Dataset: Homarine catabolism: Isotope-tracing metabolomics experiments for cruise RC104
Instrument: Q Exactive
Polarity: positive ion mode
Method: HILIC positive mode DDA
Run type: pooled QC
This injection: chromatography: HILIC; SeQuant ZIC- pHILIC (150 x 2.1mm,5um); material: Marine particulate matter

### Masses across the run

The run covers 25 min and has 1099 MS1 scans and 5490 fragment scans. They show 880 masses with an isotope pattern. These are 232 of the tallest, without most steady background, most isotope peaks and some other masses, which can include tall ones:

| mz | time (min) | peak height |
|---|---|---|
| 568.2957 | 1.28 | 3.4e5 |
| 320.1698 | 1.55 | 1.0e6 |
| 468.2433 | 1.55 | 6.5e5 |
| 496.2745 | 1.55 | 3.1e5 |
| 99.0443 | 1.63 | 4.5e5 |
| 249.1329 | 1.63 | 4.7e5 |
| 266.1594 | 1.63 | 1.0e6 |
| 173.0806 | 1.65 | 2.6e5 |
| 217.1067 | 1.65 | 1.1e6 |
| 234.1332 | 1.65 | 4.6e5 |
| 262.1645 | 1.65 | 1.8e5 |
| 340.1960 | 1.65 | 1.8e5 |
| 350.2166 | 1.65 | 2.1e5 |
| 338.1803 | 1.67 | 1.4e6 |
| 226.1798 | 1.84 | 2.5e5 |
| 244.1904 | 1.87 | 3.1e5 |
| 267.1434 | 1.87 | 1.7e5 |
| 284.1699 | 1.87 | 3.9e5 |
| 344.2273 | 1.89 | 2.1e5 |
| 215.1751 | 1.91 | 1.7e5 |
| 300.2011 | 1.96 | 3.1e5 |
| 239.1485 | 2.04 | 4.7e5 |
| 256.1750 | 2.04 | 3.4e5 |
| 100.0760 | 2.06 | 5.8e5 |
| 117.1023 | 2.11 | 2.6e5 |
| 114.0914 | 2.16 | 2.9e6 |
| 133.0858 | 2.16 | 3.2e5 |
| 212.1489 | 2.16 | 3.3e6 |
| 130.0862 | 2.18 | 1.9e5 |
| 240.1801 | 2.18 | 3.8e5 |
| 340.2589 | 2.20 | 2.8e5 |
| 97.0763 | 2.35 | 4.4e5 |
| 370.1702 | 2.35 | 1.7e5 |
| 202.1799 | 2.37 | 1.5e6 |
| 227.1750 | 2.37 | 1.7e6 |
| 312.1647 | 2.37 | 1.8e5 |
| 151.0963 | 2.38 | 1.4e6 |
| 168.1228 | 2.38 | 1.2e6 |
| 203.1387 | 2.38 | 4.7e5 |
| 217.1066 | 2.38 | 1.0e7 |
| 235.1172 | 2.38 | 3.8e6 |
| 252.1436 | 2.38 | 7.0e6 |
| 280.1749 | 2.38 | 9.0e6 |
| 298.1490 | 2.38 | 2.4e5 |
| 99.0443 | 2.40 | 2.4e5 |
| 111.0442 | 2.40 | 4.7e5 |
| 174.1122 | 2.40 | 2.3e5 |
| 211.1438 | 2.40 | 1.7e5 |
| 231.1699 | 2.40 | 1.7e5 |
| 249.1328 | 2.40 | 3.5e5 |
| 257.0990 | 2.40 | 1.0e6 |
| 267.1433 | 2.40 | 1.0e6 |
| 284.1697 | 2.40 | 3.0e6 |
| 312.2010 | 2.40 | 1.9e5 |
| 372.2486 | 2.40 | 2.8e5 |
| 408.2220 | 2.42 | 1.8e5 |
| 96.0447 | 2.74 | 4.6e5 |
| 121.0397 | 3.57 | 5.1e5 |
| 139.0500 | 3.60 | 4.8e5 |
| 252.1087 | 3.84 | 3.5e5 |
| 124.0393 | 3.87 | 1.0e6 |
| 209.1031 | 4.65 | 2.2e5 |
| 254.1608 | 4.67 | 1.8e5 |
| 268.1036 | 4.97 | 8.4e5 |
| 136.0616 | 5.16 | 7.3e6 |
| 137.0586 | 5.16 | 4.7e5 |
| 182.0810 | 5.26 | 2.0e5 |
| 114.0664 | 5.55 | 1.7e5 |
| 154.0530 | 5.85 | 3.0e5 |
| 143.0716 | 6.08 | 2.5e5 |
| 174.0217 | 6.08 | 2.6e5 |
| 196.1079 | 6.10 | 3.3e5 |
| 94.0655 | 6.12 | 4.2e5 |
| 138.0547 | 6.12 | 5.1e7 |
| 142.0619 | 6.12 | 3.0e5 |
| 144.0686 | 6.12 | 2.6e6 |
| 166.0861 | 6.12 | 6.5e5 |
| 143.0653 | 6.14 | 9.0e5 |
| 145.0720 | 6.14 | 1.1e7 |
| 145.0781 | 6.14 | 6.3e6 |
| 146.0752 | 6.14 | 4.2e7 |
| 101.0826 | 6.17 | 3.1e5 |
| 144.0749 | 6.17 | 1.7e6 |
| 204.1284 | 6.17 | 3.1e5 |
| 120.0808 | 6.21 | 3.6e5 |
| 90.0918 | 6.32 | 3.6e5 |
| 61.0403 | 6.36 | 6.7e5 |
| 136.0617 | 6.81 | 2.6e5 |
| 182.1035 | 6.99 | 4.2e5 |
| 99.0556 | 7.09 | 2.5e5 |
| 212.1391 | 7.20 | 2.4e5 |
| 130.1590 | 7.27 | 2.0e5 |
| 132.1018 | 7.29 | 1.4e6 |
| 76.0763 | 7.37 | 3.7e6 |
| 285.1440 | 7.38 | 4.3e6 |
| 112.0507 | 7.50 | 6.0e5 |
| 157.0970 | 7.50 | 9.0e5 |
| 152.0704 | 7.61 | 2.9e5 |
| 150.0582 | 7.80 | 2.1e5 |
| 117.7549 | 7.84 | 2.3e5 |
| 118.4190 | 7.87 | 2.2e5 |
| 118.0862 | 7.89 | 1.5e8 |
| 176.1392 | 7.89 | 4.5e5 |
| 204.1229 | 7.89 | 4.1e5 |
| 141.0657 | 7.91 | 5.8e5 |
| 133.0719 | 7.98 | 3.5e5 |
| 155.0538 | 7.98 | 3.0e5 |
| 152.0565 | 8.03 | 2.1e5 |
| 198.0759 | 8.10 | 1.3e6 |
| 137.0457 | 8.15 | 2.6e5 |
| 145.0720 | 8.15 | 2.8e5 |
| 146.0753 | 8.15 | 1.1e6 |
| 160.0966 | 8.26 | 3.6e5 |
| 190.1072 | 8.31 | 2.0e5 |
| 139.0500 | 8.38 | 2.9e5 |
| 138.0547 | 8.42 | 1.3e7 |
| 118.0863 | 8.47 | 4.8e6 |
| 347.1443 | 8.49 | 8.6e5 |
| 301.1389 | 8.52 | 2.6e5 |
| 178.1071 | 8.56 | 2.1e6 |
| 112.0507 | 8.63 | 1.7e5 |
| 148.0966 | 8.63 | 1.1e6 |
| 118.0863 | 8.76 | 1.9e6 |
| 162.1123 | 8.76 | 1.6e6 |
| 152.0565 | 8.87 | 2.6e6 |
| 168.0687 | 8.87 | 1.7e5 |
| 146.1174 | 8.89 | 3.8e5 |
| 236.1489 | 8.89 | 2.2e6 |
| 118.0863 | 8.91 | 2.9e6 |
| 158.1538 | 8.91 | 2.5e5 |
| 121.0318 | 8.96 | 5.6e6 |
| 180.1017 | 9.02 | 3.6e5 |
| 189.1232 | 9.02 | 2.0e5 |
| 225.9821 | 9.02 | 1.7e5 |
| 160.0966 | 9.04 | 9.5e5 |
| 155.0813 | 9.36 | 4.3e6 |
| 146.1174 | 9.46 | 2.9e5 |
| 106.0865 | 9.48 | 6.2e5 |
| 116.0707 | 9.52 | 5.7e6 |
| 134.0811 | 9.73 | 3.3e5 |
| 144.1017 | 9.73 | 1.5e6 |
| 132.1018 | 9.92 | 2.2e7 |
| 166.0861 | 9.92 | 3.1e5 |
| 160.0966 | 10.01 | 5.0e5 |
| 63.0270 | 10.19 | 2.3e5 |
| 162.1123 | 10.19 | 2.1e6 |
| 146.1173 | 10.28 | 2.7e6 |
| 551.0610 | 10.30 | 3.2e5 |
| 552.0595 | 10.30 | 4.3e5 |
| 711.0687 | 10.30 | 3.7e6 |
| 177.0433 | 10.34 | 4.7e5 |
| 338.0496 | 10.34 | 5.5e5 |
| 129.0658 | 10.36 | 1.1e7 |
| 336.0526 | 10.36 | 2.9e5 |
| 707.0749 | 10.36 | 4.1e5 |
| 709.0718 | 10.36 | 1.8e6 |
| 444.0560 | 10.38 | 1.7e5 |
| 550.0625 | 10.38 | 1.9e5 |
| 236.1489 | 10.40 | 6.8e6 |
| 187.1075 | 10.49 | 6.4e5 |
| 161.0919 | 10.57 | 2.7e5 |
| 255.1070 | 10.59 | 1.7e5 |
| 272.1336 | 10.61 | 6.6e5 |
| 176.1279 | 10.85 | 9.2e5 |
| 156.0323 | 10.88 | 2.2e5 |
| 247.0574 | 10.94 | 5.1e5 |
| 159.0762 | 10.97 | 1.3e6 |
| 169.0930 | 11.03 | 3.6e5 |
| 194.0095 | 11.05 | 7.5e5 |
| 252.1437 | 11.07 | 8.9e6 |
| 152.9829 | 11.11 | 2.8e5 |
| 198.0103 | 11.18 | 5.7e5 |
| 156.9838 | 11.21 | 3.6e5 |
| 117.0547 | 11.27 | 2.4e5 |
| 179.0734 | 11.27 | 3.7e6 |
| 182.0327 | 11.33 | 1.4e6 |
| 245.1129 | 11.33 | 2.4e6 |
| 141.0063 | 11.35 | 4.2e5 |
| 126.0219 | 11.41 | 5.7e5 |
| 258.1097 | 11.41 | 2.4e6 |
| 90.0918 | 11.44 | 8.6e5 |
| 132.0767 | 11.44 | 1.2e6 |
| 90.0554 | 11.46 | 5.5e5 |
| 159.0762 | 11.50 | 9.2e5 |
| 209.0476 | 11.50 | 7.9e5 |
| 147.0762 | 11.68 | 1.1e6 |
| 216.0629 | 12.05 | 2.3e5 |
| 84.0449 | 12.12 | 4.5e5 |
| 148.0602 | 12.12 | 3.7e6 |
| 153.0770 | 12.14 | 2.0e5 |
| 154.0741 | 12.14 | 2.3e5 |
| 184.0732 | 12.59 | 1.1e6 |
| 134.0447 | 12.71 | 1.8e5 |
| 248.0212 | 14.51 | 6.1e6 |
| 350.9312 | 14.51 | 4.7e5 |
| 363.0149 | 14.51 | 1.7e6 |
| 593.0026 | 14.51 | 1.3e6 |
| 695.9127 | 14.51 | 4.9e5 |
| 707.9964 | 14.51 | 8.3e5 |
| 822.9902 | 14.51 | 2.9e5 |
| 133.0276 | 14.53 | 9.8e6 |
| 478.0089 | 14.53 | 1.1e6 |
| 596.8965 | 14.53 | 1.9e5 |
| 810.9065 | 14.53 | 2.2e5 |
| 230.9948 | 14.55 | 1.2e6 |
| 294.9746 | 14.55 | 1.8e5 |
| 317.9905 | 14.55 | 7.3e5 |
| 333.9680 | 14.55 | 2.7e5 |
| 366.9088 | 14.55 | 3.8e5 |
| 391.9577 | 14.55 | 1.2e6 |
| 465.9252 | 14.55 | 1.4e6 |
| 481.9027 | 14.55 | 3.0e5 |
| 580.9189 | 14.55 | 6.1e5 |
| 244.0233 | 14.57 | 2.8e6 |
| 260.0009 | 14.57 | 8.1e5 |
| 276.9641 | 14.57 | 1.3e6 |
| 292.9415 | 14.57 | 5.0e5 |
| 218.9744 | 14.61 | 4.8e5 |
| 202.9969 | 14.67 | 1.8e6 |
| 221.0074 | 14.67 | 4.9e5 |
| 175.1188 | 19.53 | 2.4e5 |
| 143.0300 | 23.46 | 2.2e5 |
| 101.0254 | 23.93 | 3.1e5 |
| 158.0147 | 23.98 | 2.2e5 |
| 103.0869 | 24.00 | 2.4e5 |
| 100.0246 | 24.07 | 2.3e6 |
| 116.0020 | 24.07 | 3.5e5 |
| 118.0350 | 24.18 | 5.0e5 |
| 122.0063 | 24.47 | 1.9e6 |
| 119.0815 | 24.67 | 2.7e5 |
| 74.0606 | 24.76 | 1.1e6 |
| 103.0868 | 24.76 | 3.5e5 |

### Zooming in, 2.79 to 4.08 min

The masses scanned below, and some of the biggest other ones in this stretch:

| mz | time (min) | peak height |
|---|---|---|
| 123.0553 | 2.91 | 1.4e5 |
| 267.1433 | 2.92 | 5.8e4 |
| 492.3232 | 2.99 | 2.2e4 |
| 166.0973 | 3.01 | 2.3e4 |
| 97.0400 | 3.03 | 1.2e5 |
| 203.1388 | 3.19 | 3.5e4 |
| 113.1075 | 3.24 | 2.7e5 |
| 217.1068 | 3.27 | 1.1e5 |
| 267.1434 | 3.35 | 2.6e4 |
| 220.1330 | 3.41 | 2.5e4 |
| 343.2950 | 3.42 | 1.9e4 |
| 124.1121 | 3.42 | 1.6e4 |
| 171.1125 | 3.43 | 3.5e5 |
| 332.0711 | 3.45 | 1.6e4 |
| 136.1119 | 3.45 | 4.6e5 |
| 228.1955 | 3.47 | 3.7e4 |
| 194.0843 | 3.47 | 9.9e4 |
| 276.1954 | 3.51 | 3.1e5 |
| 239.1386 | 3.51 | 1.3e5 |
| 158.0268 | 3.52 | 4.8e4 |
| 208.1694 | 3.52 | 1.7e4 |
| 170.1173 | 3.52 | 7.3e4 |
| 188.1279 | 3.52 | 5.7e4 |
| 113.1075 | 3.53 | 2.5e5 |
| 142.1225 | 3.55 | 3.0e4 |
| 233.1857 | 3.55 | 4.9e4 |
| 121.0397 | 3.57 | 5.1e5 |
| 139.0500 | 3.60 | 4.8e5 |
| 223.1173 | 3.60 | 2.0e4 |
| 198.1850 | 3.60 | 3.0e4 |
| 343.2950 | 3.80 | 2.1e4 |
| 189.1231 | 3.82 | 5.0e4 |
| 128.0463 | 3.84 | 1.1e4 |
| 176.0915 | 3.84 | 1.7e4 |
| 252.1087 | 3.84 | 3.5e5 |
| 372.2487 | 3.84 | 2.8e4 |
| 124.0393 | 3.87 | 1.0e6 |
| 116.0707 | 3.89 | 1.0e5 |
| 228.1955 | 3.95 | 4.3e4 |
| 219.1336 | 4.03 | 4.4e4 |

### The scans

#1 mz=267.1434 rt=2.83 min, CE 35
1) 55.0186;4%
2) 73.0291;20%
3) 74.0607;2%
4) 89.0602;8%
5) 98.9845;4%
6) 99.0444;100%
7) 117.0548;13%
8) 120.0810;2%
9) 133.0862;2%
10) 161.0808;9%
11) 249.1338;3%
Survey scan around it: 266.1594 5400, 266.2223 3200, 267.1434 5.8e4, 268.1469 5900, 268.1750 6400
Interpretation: The ion is C11H23O7+.
Peak assignments:
- m/z 73.0291 C3H5O2+
- m/z 89.0602 C4H9O2+
- m/z 99.0444 C5H7O2+
- m/z 117.0548 C5H9O3+
- m/z 161.0808 C7H13O4+

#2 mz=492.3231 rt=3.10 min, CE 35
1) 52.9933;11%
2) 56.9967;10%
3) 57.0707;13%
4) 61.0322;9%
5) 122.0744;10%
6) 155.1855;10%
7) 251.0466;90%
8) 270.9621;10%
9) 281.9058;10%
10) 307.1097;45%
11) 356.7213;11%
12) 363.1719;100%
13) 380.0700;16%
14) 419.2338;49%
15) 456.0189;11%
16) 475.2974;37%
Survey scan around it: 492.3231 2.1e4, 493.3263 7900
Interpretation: C28H47NO4P+; most likely C28H43O4P as [M+NH4]+. No structure assigned.
Peak assignments:
- m/z 57.0707 C4H9+
- m/z 251.0466 C12H12O4P+
- m/z 307.1097 C16H20O4P+
- m/z 363.1719 C20H28O4P+
- m/z 475.2974 C28H44O4P+ loss of NH3
Possible structures for C28H43O4P [M+NH4]+ (probability):
- bis(2,4-ditert-butylphenyl) hydrogen phosphate, CC(C)(C)c1ccc(OP(=O)(O)Oc2ccc(C(C)(C)C)cc2C(C)(C)C)c(C(C)(C)C)c1: 0.53
- bis(2,6-ditert-butylphenyl) hydrogen phosphate, CC(C)(C)c1cccc(C(C)(C)C)c1OP(=O)(O)Oc1c(C(C)(C)C)cccc1C(C)(C)C: 0.04
- bis(3,5-ditert-butylphenyl) hydrogen phosphate, CC(C)(C)c1cc(OP(=O)(O)Oc2cc(C(C)(C)C)cc(C(C)(C)C)c2)cc(C(C)(C)C)c1: 0.03
- something else: 0.40

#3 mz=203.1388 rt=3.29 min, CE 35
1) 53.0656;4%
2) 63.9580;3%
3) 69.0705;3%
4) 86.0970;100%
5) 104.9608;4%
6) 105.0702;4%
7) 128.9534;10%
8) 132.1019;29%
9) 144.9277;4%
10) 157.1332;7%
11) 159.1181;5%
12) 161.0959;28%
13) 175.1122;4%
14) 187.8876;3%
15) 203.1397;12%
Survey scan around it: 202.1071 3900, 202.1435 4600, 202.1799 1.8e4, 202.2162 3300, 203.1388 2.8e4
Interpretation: C9H19N2O3+; most likely C9H18N2O3 as [M+H]+. No structure assigned. Class: Carboxylic acids and derivatives.
Peak assignments:
- m/z 86.0970 C5H12N+
- m/z 132.1019 C6H14NO2+ loss of C3H5NO
- m/z 157.1332 C8H17N2O+ loss of CH2O2
- m/z 203.1397 C9H19N2O3+ precursor
Possible structures for C9H18N2O3 [M+H]+ (probability):
- Ala-Ile, CCC(C)C(NC(=O)C(C)N)C(=O)O: 0.11
- Ala-Leu, CC(C)CC(NC(=O)C(C)N)C(=O)O: 0.06
- something else: 0.83

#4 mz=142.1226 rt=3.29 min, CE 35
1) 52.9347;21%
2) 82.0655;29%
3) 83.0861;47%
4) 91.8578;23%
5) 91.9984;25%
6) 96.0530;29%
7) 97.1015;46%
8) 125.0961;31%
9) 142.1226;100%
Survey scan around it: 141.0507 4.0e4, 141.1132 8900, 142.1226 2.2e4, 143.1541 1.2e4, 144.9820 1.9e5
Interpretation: The ion is C8H16NO+.
Peak assignments:
- m/z 82.0655 C5H8N+ loss of C3H8O
- m/z 83.0861 C6H11+ loss of C2H5NO
- m/z 97.1015 C7H13+ loss of CH3NO
- m/z 125.0961 C8H13O+ loss of NH3
- m/z 142.1226 C8H16NO+ precursor
Possible structures for C8H15NO [M+H]+ (probability):
- 1,4,5-trimethyl-1-oxido-3,6-dihydro-2H-pyridin-1-ium, CC1=C(C)C[N+](C)([O-])CC1: 0.14
- 2-ethylidene-5-methoxypent-3-en-1-amine, CC=C(C=CCOC)CN: 0.05
- 2-amino-4-ethylcyclohexan-1-one, CCC1CCC(=O)C(N)C1: 0.04
- something else: 0.77

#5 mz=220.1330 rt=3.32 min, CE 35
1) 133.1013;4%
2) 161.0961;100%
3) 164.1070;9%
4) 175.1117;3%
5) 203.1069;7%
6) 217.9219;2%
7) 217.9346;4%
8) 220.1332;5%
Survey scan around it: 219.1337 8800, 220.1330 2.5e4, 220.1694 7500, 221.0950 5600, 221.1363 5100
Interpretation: The ion is C13H18NO2+.
Peak assignments:
- m/z 133.1013 C10H13+ loss of C3H5NO2
- m/z 161.0961 C11H13O+ loss of C2H5NO
- m/z 164.1070 C10H14NO+ loss of C3H4O
- m/z 203.1069 C13H15O2+ loss of NH3
- m/z 220.1332 C13H18NO2+ precursor

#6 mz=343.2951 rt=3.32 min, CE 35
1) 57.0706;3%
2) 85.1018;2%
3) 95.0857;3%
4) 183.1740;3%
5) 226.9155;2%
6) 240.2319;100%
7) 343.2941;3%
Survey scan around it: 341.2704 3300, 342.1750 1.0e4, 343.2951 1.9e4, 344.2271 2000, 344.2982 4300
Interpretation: [M]+, C19H39N2O3, C(CCCC)CCCCCCC(=O)NCCC[N+](C)(C)CC(=O)O, Lauramidopropyl betaine [level 2] Branching and double-bond position are not determined by this spectrum. Class: Organic acids and derivatives > Carboxylic acids and derivatives.
Peak assignments:
- m/z 57.0706 C4H9+
- m/z 85.1018 C6H13+
- m/z 95.0857 C7H11+
- m/z 240.2319 C15H30NO+
- m/z 343.2941 C19H39N2O3+ precursor

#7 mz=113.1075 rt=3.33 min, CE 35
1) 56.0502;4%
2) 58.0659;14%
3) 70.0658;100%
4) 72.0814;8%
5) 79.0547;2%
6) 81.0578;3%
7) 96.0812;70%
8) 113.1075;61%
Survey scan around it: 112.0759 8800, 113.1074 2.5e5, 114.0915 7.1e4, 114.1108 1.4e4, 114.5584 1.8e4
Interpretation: The ion is C6H13N2+.
Peak assignments:
- m/z 58.0659 C3H8N+ loss of C3H5N
- m/z 70.0658 C4H8N+ loss of C2H5N
- m/z 72.0814 C4H10N+ loss of C2H3N
- m/z 96.0812 C6H10N+ loss of NH3
- m/z 113.1075 C6H13N2+ precursor

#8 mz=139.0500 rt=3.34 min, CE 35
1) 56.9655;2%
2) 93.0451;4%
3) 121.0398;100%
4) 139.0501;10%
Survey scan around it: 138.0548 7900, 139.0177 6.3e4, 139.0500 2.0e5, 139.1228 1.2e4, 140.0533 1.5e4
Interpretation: C6H7N2O2+; most likely C6H6N2O2 as [M+H]+. No structure assigned.
Peak assignments:
- m/z 121.0398 C6H5N2O+ loss of H2O
- m/z 139.0501 C6H7N2O2+ precursor
Possible structures for C6H6N2O2 [M+H]+ (probability):
- Urocanic acid, O=C(O)C=Cc1cnc[nH]1: 0.49
- 2-aminonicotinic acid, Nc1ncccc1C(=O)O: 0.08
- something else: 0.43

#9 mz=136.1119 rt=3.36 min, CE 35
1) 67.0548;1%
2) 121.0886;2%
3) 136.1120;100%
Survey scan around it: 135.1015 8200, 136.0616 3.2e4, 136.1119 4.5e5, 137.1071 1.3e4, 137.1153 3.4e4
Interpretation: The ion is C9H14N+.
Peak assignments:
- m/z 67.0548 C5H7+ loss of C4H7N
- m/z 121.0886 C8H11N+•
- m/z 136.1120 C9H14N+ precursor

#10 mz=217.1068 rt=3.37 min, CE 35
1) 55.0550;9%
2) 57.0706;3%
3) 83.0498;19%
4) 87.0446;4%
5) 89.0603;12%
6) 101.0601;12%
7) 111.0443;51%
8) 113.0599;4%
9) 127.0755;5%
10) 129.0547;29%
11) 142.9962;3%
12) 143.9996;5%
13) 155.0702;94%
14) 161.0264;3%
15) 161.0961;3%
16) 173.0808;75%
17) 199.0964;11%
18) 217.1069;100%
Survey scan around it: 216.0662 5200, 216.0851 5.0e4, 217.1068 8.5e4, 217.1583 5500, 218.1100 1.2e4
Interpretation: The ion is C10H17O5+.
Peak assignments:
- m/z 55.0550 C4H7+
- m/z 83.0498 C5H7O+
- m/z 89.0603 C4H9O2+
- m/z 101.0601 C5H9O2+
- m/z 111.0443 C6H7O2+
- m/z 127.0755 C7H11O2+ loss of C3H6O3
- m/z 129.0547 C6H9O3+ loss of C4H8O2
- m/z 155.0702 C8H11O3+ loss of C2H6O2
- m/z 173.0808 C8H13O4+ loss of C2H4O
- m/z 199.0964 C10H15O4+ loss of H2O
- m/z 217.1069 C10H17O5+ precursor

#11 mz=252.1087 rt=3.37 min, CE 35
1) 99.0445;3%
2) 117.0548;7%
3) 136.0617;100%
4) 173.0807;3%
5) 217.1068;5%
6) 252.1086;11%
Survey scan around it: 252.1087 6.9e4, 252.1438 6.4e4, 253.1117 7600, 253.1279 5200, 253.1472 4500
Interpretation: [M+H]+, C10H13N5O3, n1cnc(N)c2ncn(C3CC(O)C(CO)O3)c12, Deoxyadenosine [level 2]. Class: Purine nucleosides.
Peak assignments:
- m/z 99.0445 C5H7O2+
- m/z 117.0548 C5H9O3+
- m/z 136.0617 C5H6N5+ protonated adenine
- m/z 252.1086 C10H14N5O3+ precursor

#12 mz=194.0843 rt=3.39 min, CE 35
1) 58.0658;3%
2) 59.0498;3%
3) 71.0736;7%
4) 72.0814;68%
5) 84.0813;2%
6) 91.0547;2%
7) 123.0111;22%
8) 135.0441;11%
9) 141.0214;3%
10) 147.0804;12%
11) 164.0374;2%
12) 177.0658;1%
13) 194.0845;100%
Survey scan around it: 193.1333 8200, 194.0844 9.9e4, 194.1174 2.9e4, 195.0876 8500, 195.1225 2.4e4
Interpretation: Tentative composition C7H16NO3S+.
Peak assignments:
- m/z 58.0658 C3H8N+
- m/z 72.0814 C4H10N+
- m/z 123.0111 C3H7O3S+ loss of C4H9N
- m/z 194.0845 C7H16NO3S+ precursor

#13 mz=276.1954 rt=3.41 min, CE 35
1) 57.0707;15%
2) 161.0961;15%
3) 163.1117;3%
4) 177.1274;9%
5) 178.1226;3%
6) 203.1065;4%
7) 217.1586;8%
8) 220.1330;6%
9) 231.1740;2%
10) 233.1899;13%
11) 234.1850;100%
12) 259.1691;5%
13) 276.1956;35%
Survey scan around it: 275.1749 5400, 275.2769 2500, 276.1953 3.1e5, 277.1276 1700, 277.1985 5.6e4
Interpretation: The ion is C17H26NO2+.
Peak assignments:
- m/z 57.0707 C4H9+
- m/z 161.0961 C11H13O+
- m/z 177.1274 C12H17O+ loss of C5H9NO
- m/z 217.1586 C15H21O+ loss of C2H5NO
- m/z 220.1330 C13H18NO2+ loss of C4H8
- m/z 233.1899 C16H25O+ loss of HNCO
- m/z 234.1850 C15H24NO+ loss of C2H2O
- m/z 259.1691 C17H23O2+ loss of NH3
- m/z 276.1956 C17H26NO2+ precursor

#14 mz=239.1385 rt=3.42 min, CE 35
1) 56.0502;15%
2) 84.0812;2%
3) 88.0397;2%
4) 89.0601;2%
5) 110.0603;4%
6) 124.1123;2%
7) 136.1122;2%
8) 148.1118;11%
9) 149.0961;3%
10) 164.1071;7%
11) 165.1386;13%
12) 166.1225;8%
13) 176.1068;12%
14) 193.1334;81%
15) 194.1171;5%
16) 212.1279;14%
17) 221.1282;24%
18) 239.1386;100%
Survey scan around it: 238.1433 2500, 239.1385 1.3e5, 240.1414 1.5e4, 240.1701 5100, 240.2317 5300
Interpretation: The ion is C12H19N2O3+. Class: Carboxylic acids and derivatives.
Peak assignments:
- m/z 56.0502 C3H6N+
- m/z 110.0603 C6H8NO+
- m/z 148.1118 C10H14N+ loss of C2H5NO3
- m/z 164.1071 C10H14NO+ loss of C2H5NO2
- m/z 165.1386 C10H17N2+ loss of C2H2O3
- m/z 166.1225 C10H16NO+ loss of C2H3NO2
- m/z 176.1068 C11H14NO+ loss of CH5NO2
- m/z 193.1334 C11H17N2O+ loss of CH2O2
- m/z 194.1171 C11H16NO2+ loss of CH3NO
- m/z 212.1279 C11H18NO3+ loss of HCN
- m/z 221.1282 C12H17N2O2+ loss of H2O
- m/z 239.1386 C12H19N2O3+ precursor

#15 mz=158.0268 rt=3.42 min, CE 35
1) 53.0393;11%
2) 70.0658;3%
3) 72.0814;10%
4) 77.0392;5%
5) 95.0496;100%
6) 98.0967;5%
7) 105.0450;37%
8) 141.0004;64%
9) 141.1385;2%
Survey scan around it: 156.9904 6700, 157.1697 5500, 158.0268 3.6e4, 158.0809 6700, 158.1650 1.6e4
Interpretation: [M+H]+, C6H7NO2S, N=S(=O)(O)c1ccccc1, Benzenesulfonamide [level 2].
Peak assignments:
- m/z 53.0393 C4H5+
- m/z 77.0392 C6H5+ phenyl
- m/z 95.0496 C6H7O+ loss of HNOS
- m/z 141.0004 C6H5O2S+ loss of NH3

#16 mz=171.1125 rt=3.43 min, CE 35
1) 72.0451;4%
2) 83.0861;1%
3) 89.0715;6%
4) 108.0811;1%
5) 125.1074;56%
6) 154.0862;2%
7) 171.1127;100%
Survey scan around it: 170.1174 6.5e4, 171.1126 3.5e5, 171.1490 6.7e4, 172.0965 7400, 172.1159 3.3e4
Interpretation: C8H15N2O2+; most likely C8H14N2O2 as [M+H]+. No structure assigned. Class: Carboxylic acids and derivatives.
Peak assignments:
- m/z 72.0451 C3H6NO+ loss of C5H9NO
- m/z 89.0715 C3H9N2O+ loss of C5H6O
- m/z 125.1074 C7H13N2+ loss of CH2O2
- m/z 171.1127 C8H15N2O2+ precursor

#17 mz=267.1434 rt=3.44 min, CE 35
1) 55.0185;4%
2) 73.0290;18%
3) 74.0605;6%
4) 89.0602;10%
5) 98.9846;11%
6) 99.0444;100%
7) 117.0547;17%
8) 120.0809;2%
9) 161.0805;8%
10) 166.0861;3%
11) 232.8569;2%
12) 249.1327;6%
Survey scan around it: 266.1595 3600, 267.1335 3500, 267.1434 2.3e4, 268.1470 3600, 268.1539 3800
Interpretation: C11H23O7+; most likely C11H22O7 as [M+H]+. No structure assigned.
Peak assignments:
- m/z 55.0185 C3H3O+
- m/z 73.0290 C3H5O2+
- m/z 89.0602 C4H9O2+
- m/z 99.0444 C5H7O2+
- m/z 117.0547 C5H9O3+
- m/z 161.0805 C7H13O4+
Possible structures for C11H22O7 [M+H]+ (probability):
- O=C(O)CCOCCOCCOCCOCCO (in silico): 0.04
- O=C(CCO)OCCOCCOCCOCCO (in silico): 0.03
- O=C(CCOCCO)OCCOCCOCCO (in silico): 0.03
- something else: 0.90

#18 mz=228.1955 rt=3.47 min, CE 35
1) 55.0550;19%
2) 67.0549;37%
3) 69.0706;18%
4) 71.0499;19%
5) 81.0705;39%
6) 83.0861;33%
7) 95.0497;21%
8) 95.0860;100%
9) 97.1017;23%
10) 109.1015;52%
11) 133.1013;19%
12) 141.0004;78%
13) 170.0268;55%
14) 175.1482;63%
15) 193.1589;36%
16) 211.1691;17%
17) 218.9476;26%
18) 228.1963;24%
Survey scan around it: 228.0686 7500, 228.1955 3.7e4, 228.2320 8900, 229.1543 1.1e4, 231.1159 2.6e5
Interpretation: The ion is C13H26NO2+.
Peak assignments:
- m/z 55.0550 C4H7+
- m/z 67.0549 C5H7+
- m/z 69.0706 C5H9+
- m/z 71.0499 C4H7O+
- m/z 81.0705 C6H9+
- m/z 83.0861 C6H11+
- m/z 95.0497 C6H7O+
- m/z 95.0860 C7H11+
- m/z 97.1017 C7H13+
- m/z 109.1015 C8H13+
- m/z 133.1013 C10H13+
- m/z 175.1482 C13H19+ loss of 2 H2O + NH3
- m/z 193.1589 C13H21O+ loss of H2O + NH3
- m/z 211.1691 C13H23O2+ loss of NH3
- m/z 228.1963 C13H26NO2+ precursor

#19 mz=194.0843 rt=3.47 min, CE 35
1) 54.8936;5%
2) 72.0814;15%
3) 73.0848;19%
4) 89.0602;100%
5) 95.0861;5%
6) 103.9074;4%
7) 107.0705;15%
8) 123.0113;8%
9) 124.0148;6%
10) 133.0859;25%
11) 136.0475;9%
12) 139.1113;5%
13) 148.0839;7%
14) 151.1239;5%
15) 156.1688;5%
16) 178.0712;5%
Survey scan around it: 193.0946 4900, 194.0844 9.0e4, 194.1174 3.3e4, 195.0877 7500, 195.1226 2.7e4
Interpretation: The ion is C7H16NO3S+.
Peak assignments:
- m/z 72.0814 C4H10N+
- m/z 89.0602 C4H9O2+
- m/z 95.0861 C7H11+
- m/z 107.0705 C4H11O3+ loss of C3H5NS
- m/z 123.0113 C3H7O3S+ loss of C4H9N
- m/z 133.0859 C6H13O3+ loss of CH3NS

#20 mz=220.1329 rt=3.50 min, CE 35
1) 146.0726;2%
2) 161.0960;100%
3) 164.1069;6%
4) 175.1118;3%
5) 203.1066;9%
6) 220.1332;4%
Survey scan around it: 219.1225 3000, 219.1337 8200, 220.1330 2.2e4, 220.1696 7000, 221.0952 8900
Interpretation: The ion is C13H18NO2+.
Peak assignments:
- m/z 161.0960 C11H13O+ loss of C2H5NO
- m/z 164.1069 C10H14NO+ loss of C3H4O
- m/z 203.1066 C13H15O2+ loss of NH3
- m/z 220.1332 C13H18NO2+ precursor

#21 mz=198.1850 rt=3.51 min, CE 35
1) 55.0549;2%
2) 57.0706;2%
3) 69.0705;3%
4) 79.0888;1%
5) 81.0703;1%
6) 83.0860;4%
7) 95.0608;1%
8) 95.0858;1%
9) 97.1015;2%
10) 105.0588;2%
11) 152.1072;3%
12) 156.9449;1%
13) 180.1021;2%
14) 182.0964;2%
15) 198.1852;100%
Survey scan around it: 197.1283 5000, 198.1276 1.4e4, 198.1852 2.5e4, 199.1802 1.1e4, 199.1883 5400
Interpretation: The ion is C12H24NO+.
Peak assignments:
- m/z 55.0549 C4H7+
- m/z 57.0706 C4H9+
- m/z 69.0705 C5H9+
- m/z 81.0703 C6H9+
- m/z 83.0860 C6H11+
- m/z 95.0858 C7H11+
- m/z 97.1015 C7H13+
- m/z 198.1852 C12H24NO+ precursor

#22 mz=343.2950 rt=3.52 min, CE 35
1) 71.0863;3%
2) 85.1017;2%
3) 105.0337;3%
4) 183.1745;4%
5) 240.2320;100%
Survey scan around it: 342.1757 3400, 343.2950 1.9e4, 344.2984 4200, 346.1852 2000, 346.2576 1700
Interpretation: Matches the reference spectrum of Lauramidopropyl betaine. Formula C19H39N2O3, ion [M]+, structure CCCCCCCCCCCC(=O)NCCC[N+](C)(C)CC(=O)O. The spectrum does not place double bonds or branches.
Peak assignments:
- m/z 71.0863 C5H11+
- m/z 85.1017 C6H13+
- m/z 240.2320 C15H30NO+

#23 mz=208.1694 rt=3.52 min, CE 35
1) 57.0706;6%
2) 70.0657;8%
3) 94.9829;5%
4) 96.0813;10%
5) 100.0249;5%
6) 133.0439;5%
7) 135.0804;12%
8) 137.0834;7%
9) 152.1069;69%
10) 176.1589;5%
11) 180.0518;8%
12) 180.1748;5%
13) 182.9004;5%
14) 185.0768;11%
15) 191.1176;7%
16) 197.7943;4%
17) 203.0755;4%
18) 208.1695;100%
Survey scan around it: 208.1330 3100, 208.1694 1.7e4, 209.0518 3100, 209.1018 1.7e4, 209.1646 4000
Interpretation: The ion is C13H22NO+.
Peak assignments:
- m/z 57.0706 C4H9+
- m/z 70.0657 C4H8N+
- m/z 96.0813 C6H10N+
- m/z 135.0804 C9H11O+ loss of C4H11N
- m/z 152.1069 C9H14NO+ loss of C4H8
- m/z 180.1748 C12H22N+ loss of CO
- m/z 208.1695 C13H22NO+ precursor
Possible structures for C13H21NO [M+H]+ (probability):
- 4-[2-(tert-butylamino)ethyl]-2-methylphenol, Cc1cc(CCNC(C)(C)C)ccc1O: 0.10
- 4-[3-(tert-butylamino)propyl]phenol, CC(C)(C)NCCCc1ccc(O)cc1: 0.06
- something else: 0.84

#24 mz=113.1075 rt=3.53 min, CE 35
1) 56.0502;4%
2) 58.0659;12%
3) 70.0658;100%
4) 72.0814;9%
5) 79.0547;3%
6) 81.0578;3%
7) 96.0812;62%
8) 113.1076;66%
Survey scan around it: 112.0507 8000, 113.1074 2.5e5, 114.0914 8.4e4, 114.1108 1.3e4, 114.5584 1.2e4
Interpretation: The ion is C6H13N2+.
Peak assignments:
- m/z 56.0502 C3H6N+ loss of C3H7N
- m/z 58.0659 C3H8N+ loss of C3H5N
- m/z 70.0658 C4H8N+ loss of C2H5N
- m/z 72.0814 C4H10N+ loss of C2H3N
- m/z 96.0812 C6H10N+ loss of NH3
- m/z 113.1076 C6H13N2+ precursor

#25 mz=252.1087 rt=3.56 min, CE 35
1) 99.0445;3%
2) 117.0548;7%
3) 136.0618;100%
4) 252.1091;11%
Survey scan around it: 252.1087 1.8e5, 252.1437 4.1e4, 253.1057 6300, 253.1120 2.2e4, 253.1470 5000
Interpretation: Deoxyadenosine, C10H13N5O3, [M+H]+, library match (level 2). SMILES Nc1ncnc2c1ncn2C1CC(O)C(CO)O1 Isomers are not excluded. Class: Purine nucleosides.
Peak assignments:
- m/z 99.0445 C5H7O2+
- m/z 117.0548 C5H9O3+
- m/z 136.0618 C5H6N5+ protonated adenine
- m/z 252.1091 C10H14N5O3+ precursor

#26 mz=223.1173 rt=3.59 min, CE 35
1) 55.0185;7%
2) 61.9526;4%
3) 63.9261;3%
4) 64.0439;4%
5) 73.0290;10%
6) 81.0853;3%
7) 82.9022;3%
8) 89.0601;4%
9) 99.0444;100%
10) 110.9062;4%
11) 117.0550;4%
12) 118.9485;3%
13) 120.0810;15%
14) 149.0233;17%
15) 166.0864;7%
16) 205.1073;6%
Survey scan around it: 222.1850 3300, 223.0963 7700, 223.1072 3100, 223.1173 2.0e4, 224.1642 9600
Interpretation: Ranked ion formulas (unconfirmed): C9H19O6+ 0.93. Top candidate: [M+H]+ of C9H18O6. Assuming C9H19O6+: assigned product ions: 205.1073 C9H17O5+, 99.0444 C5H7O2+, 89.0601 C4H9O2+, 73.0290 C3H5O2+, 55.0185 C3H3O+. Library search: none.

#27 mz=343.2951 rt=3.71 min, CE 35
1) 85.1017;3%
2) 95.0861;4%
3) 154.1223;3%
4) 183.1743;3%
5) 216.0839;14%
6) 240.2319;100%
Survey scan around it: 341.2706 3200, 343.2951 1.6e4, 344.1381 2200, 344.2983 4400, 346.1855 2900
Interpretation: The ion is C19H39N2O3+. Class: Carboxylic acids and derivatives.
Peak assignments:
- m/z 240.2319 C15H30NO+

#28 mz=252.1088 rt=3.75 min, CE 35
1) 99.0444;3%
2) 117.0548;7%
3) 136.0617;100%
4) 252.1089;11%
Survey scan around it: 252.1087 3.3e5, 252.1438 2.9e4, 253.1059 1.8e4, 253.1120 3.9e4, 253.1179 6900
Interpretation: Deoxyadenosine, C10H13N5O3, [M+H]+, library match (level 2). SMILES Nc1ncnc2c1ncn2C1CC(O)C(CO)O1. Belongs to Purine nucleosides.
Peak assignments:
- m/z 99.0444 C5H7O2+
- m/z 117.0548 C5H9O3+
- m/z 136.0617 C5H6N5+ protonated adenine
- m/z 252.1089 C10H14N5O3+ precursor

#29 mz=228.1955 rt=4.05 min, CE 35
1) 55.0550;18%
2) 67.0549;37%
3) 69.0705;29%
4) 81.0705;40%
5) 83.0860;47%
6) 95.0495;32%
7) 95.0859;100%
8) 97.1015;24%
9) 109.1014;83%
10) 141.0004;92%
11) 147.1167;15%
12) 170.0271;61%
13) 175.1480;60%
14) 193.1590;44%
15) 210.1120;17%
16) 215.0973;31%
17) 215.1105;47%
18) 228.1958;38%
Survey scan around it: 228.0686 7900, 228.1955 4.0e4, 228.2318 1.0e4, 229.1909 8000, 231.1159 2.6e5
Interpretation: The ion is C13H26NO2+.
Peak assignments:
- m/z 55.0550 C4H7+
- m/z 67.0549 C5H7+
- m/z 69.0705 C5H9+
- m/z 81.0705 C6H9+
- m/z 83.0860 C6H11+
- m/z 95.0495 C6H7O+
- m/z 95.0859 C7H11+
- m/z 97.1015 C7H13+
- m/z 109.1014 C8H13+
- m/z 147.1167 C11H15+
- m/z 175.1480 C13H19+ loss of 2 H2O + NH3
- m/z 193.1590 C13H21O+ loss of H2O + NH3
- m/z 228.1958 C13H26NO2+ precursor

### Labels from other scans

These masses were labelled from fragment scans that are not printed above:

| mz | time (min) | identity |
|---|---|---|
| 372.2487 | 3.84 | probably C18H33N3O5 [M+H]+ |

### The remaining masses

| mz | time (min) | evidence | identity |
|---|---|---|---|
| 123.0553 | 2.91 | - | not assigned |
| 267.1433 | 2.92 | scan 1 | C11H23O7+ |
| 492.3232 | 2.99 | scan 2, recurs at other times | probably C28H43O4P [M+NH4]+ (perhaps background, or a peak's tail) |
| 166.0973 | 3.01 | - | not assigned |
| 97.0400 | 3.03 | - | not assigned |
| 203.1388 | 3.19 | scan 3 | probably C9H18N2O3 [M+H]+ |
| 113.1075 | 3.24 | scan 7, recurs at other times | C6H13N2+ (perhaps background, or a peak's tail) |
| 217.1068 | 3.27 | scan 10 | C10H17O5+ |
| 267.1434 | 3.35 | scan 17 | probably C11H22O7 [M+H]+ |
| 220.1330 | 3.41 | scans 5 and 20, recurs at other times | C13H18NO2+ (perhaps background, or a peak's tail) |
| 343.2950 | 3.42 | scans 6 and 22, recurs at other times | putatively Lauramidopropyl betaine or an isomer, C19H39N2O3 [M]+, usually a lab contaminant (perhaps background, or a peak's tail) |
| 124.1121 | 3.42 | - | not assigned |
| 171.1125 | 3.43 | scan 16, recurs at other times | probably C8H14N2O2 [M+H]+ (perhaps background, or a peak's tail) |
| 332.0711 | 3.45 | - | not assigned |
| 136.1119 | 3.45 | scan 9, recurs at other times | C9H14N+ (perhaps background, or a peak's tail) |
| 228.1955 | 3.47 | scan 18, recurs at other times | C13H26NO2+ (perhaps background, or a peak's tail) |
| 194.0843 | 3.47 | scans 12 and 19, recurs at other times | tentatively C7H16NO3S+ (perhaps background, or a peak's tail) |
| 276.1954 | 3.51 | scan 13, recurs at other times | C17H26NO2+ (perhaps background, or a peak's tail) |
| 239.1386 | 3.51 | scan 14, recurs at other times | C12H19N2O3+ (perhaps background, or a peak's tail) |
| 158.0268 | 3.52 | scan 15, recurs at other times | putatively Benzenesulfonamide, C6H7NO2S [M+H]+ (perhaps background, or a peak's tail) |
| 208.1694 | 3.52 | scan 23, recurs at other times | C13H22NO+ (perhaps background, or a peak's tail) |
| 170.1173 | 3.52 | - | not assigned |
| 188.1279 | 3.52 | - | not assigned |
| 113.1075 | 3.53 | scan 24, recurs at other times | C6H13N2+ (perhaps background, or a peak's tail) |
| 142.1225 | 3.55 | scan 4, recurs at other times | C8H16NO+ (perhaps background, or a peak's tail) |
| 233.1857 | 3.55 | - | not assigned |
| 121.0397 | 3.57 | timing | probably [M+H-H2O]+ of the molecule that gives 139.0500 (C6H6N2O2) |
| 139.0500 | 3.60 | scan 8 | probably C6H6N2O2 [M+H]+ |
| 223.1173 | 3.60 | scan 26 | not assigned |
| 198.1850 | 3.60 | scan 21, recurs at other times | C12H24NO+ (perhaps background, or a peak's tail) |
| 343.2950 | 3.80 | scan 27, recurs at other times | C19H39N2O3+ (perhaps background, or a peak's tail) |
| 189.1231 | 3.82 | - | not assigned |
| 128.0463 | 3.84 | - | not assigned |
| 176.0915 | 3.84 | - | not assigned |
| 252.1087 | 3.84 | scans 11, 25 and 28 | putatively Deoxyadenosine, C10H13N5O3 [M+H]+ |
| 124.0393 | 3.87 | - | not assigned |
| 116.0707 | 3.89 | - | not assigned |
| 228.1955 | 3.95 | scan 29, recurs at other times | C13H26NO2+ (perhaps background, or a peak's tail) |
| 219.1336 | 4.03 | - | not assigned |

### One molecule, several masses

- At 3.60 min, 2 masses probably come from one molecule, C6H6N2O2: 139.0500 [M+H]+ and 121.0397 [M+H-H2O]+.